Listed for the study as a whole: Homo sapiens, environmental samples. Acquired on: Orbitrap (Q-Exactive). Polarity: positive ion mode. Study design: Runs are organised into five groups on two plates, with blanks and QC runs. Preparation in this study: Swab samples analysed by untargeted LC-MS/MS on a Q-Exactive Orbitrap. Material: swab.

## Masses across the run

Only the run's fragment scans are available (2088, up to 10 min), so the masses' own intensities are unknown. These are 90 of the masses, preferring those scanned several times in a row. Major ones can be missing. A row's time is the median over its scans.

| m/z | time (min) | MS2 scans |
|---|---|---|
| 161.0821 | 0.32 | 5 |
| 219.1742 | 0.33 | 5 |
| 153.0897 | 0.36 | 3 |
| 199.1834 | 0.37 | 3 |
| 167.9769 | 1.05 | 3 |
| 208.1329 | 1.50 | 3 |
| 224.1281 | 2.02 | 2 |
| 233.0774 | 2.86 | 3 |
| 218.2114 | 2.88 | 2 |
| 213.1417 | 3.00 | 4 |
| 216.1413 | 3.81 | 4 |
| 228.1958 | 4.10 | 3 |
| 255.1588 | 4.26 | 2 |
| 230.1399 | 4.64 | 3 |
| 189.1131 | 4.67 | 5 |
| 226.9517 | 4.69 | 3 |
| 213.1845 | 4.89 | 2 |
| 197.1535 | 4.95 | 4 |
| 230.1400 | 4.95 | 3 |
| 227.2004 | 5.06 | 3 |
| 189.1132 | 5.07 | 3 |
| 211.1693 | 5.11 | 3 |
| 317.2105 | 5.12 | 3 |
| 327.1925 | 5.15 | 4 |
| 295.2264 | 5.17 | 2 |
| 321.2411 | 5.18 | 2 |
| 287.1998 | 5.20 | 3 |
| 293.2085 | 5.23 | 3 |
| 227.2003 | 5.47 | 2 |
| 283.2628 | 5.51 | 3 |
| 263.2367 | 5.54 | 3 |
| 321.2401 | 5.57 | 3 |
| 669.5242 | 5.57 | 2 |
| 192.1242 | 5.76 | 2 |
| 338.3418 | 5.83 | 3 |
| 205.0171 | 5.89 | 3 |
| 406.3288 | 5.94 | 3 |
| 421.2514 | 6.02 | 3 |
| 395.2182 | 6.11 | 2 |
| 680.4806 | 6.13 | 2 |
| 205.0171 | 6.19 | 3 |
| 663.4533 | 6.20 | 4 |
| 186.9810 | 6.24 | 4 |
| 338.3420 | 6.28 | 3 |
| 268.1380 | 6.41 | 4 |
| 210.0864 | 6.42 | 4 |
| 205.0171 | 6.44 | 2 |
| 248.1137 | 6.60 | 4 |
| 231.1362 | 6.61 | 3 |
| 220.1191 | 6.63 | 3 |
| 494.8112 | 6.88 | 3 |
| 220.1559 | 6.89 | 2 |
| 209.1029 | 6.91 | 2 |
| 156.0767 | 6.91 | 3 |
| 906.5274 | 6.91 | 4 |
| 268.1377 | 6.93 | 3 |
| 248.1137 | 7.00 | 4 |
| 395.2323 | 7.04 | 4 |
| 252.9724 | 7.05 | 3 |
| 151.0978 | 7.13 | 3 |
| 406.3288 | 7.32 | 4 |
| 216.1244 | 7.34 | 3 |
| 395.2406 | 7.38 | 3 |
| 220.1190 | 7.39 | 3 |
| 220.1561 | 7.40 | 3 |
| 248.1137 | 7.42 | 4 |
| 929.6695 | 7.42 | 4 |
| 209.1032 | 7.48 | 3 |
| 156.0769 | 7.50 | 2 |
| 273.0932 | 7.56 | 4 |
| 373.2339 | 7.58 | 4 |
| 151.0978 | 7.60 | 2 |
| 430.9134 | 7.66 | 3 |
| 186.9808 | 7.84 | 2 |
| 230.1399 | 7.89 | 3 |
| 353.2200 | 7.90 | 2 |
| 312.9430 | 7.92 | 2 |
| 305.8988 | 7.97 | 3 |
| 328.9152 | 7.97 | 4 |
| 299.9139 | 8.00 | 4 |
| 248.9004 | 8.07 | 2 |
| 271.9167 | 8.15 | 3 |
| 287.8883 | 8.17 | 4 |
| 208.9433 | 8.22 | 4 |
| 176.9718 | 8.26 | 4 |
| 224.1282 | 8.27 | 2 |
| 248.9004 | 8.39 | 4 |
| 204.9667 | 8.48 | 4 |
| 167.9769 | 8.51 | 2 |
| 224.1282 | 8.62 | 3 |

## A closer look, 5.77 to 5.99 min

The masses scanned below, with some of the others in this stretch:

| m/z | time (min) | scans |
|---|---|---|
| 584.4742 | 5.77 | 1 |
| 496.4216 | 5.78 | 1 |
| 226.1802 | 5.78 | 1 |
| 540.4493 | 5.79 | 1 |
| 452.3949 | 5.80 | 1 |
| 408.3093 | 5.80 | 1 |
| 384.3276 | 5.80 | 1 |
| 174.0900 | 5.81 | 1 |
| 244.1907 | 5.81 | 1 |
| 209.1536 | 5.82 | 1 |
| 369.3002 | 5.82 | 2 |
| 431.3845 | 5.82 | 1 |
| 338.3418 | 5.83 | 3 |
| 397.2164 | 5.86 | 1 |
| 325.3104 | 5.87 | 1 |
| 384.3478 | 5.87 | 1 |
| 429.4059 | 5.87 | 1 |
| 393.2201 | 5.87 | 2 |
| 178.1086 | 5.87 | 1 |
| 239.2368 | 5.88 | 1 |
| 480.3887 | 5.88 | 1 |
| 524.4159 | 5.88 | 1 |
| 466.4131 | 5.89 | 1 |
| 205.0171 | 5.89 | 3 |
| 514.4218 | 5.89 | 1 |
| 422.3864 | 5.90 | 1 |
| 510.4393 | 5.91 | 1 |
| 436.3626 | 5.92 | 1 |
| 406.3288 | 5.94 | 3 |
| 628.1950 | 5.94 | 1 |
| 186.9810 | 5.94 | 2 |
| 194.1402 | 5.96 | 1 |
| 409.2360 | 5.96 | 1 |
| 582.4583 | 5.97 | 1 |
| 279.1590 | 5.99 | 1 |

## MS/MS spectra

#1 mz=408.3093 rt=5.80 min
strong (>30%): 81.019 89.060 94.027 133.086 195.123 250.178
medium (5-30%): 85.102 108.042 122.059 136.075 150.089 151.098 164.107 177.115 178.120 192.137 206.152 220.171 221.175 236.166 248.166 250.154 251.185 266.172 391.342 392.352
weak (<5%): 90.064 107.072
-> Tentative composition C22H43NNaO4+. Estimated probability 0.67.
Peak assignments: m/z 85.102 C6H13+; m/z 94.027 C3H5NNaO+; m/z 108.042 C4H7NNaO+; m/z 136.075 C8H10NO+; m/z 150.089 C7H13NNaO+; m/z 164.107 C10H14NO+; m/z 178.120 C9H17NNaO+; m/z 192.137 C10H19NNaO+; m/z 206.152 C11H21NNaO+; m/z 221.175 C11H25O4+; m/z 250.178 C13H25NNaO2+; m/z 266.172 C13H25NNaO3+

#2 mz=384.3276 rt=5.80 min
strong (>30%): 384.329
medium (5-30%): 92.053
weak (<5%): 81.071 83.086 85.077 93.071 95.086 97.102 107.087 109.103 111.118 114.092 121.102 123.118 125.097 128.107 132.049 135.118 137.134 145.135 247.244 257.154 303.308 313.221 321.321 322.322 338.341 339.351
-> Formula candidates: C23H46NOS+, score 0.16. Small ions: 128.107 C7H14NO+, 97.102 C7H13+, 95.086 C7H11+, 83.086 C6H11+, 81.071 C6H9+.

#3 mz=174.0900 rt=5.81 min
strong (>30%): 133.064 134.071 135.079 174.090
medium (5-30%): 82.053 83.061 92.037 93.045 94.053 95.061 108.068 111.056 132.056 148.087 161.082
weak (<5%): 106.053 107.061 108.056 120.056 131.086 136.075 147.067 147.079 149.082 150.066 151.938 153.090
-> Small ions: 134.071 C7H8N3+, 132.056 C7H6N3+, 120.056 C6H6N3+, 95.061 C5H7N2+.

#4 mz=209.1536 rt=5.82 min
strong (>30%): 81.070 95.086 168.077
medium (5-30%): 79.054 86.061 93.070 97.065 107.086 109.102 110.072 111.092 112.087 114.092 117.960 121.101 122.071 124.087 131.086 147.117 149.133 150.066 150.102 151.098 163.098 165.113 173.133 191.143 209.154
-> The ion is C13H21O2+.

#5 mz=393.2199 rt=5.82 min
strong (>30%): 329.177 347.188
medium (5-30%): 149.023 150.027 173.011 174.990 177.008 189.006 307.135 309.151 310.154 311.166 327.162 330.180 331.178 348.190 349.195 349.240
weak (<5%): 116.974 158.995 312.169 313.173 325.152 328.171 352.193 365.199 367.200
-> Probably not a sample metabolite as such: calcium adduct ion, CaC15H37N4O3S+. Estimated probability 0.57.

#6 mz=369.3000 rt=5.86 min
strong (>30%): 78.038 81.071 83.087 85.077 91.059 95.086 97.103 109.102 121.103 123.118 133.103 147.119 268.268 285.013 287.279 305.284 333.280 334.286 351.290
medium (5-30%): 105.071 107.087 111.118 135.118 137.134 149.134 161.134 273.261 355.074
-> Neutral losses: H2O to 351.290, 2 H2O to 333.280, CH2O2 + H2O to 305.284. Small ions: 109.102 C8H13+, 95.086 C7H11+, 85.077 C4H9N2+.

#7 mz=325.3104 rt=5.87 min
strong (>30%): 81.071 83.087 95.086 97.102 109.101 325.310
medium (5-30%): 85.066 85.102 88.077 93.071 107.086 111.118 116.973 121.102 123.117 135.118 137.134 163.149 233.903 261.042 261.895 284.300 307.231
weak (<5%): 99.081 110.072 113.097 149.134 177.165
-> Tentative composition C21H41O2+. This ion alone may not settle the call. Estimated probability 0.77.
Peak assignments: m/z 81.071 C6H9+; m/z 85.066 C5H9O+; m/z 95.086 C7H11+; m/z 97.102 C7H13+; m/z 99.081 C6H11O+; m/z 107.086 C8H11+; m/z 109.101 C8H13+; m/z 121.102 C9H13+; m/z 123.117 C9H15+; m/z 163.149 C12H19+; m/z 325.310 precursor

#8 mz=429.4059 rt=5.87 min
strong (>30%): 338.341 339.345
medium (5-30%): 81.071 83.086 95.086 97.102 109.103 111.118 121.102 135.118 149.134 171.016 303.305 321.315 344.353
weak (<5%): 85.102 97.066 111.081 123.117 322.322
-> Small ions: 97.102 C7H13+, 95.086 C7H11+, 83.086 C6H11+.

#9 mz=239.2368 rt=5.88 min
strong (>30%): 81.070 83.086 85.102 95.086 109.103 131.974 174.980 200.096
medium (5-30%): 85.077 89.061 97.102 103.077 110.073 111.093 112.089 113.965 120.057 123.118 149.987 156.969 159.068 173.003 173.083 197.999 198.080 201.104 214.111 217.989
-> The ion is C16H31O+. Much of the strong signal is not assigned to this ion.

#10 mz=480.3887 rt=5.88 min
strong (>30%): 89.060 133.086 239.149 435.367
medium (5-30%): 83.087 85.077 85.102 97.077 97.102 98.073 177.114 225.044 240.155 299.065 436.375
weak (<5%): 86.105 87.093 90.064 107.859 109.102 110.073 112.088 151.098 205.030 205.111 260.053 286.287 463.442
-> Tentative composition C25H54NO7+. Estimated probability 0.66.
Peak assignments: m/z 85.102 C6H13+; m/z 109.102 C8H13+; m/z 239.149 C10H23O6+; m/z 435.367 C24H51O6+ loss of CH3NO

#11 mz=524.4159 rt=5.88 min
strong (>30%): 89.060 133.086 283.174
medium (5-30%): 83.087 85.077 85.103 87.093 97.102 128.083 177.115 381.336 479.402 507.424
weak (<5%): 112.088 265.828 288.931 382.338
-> Tentative composition C27H58NO8+. Estimated probability 0.83.
Peak assignments: m/z 97.102 C7H13+; m/z 283.174 C12H27O7+; m/z 381.336 C24H45O3+

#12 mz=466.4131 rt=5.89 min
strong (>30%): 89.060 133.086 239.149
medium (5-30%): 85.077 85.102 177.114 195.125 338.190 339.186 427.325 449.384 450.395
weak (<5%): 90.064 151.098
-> Tentatively CCCCCCCCCCCCCCCOCCOCCOCCOCCOCCO or a related isomer (C25H52O6, [M+NH4]+). Estimated probability 0.52. Likely class: Organooxygen compounds.
Peak assignments: m/z 85.102 C6H13+; m/z 239.149 C10H23O6+; m/z 449.384 C25H53O6+ loss of NH3

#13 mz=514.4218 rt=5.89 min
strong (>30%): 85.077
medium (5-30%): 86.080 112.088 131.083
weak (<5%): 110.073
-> Tentative composition C26H58NO8+. What was isolated is the M+2 isotope of that ion.

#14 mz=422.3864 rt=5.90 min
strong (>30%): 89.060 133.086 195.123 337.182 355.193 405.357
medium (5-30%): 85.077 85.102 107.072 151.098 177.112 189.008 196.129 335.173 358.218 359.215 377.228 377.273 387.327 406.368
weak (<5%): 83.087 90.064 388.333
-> Small ions: 133.086 C6H13O3+, 89.060 C4H9O2+, 85.102 C6H13+. Commonly read as 133.086 (polyethylene glycol unit), 89.060 (polyethylene glycol unit), though other structures fit.

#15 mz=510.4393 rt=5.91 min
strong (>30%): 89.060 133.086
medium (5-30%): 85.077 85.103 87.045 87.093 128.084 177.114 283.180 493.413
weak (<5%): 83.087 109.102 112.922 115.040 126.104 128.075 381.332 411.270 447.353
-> Small ions: 133.086 C6H13O3+, 89.060 C4H9O2+. Commonly read as 133.086 (polyethylene glycol unit), 89.060 (polyethylene glycol unit), though other structures fit.

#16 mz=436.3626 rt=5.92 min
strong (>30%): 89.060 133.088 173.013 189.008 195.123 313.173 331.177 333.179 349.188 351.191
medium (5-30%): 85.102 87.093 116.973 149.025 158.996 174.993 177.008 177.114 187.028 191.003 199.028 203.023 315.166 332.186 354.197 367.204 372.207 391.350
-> Tentative composition C23H50NO6+. Much of the strong signal is not assigned to this ion.

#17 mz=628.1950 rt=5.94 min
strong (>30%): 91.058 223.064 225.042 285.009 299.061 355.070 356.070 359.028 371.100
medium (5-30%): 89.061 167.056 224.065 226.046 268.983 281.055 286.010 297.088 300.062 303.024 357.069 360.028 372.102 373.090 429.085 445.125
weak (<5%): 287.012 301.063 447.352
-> Likely siloxane background ion. Estimated probability 0.95.

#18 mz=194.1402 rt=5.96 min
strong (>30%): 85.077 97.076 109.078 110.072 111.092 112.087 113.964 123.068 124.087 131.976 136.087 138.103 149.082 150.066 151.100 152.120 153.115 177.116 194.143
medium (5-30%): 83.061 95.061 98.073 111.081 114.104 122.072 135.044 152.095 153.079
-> Formula candidates: C9H16N5+, score 0.74. If right, neutral C9H15N5, [M+H]+. Assuming C9H16N5+: assigned ions: 149.082 C7H9N4+, 138.103 C7H12N3+, 136.087 C7H10N3+, 124.087 C6H10N3+, 122.072 C6H8N3+, 112.087 C5H10N3+, 111.092 C6H11N2+, 110.072 C5H8N3+, 97.076 C5H9N2+, 95.061 C5H7N2+, 85.077 C4H9N2+, 83.061 C4H7N2+. Neutral losses: C2H7N to 149.082.

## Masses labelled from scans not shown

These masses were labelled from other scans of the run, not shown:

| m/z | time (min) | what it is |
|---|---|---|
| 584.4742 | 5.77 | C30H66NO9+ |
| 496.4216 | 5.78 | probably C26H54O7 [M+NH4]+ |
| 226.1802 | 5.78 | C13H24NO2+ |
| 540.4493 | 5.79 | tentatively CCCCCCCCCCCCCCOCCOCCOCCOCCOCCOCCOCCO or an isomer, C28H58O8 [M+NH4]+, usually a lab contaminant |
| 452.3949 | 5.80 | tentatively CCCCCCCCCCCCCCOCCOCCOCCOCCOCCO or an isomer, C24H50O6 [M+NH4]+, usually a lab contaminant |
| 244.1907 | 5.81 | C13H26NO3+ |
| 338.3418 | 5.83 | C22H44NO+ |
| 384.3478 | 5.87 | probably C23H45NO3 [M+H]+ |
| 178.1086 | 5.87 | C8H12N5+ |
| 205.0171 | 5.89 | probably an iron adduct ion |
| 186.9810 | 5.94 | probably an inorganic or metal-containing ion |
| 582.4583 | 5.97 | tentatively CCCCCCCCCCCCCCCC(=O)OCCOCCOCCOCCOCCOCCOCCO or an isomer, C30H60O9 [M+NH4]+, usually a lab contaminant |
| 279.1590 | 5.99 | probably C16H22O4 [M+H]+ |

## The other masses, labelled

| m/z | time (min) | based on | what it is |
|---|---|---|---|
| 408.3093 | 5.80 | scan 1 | tentatively C22H43NNaO4+ |
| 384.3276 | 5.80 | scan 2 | not assigned |
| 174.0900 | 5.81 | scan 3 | not assigned |
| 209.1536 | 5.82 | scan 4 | probably C13H21O2+ |
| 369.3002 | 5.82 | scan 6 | not assigned |
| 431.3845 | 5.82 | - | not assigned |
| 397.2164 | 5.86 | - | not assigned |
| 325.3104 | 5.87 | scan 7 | tentatively C21H41O2+ |
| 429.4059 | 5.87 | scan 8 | not assigned |
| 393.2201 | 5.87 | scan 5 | probably a calcium adduct ion |
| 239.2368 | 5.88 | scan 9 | probably C16H31O+ (the spectrum may be mixed) |
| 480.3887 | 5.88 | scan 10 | tentatively C25H54NO7+ |
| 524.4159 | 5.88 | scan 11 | tentatively C27H58NO8+ |
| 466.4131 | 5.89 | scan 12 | tentatively CCCCCCCCCCCCCCCOCCOCCOCCOCCOCCO or an isomer, C25H52O6 [M+NH4]+, usually a lab contaminant |
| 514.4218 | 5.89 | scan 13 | perhaps an isotope peak of C26H58NO8+ |
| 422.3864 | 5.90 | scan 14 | not assigned |
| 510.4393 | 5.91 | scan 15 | not assigned |
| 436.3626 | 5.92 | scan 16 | tentatively C23H50NO6+ (the spectrum may be mixed) |
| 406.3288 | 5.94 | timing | probably [M+Na]+ of the molecule that gives 384.3478 (C23H45NO3) |
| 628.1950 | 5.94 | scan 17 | probably a siloxane background ion |
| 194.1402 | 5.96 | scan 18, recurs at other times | not assigned (perhaps background, or a peak's tail) |
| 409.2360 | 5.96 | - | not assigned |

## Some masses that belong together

- At 5.87 min, 2 masses probably come from one molecule, C23H45NO3: 384.3478 [M+H]+ and 406.3288 [M+Na]+.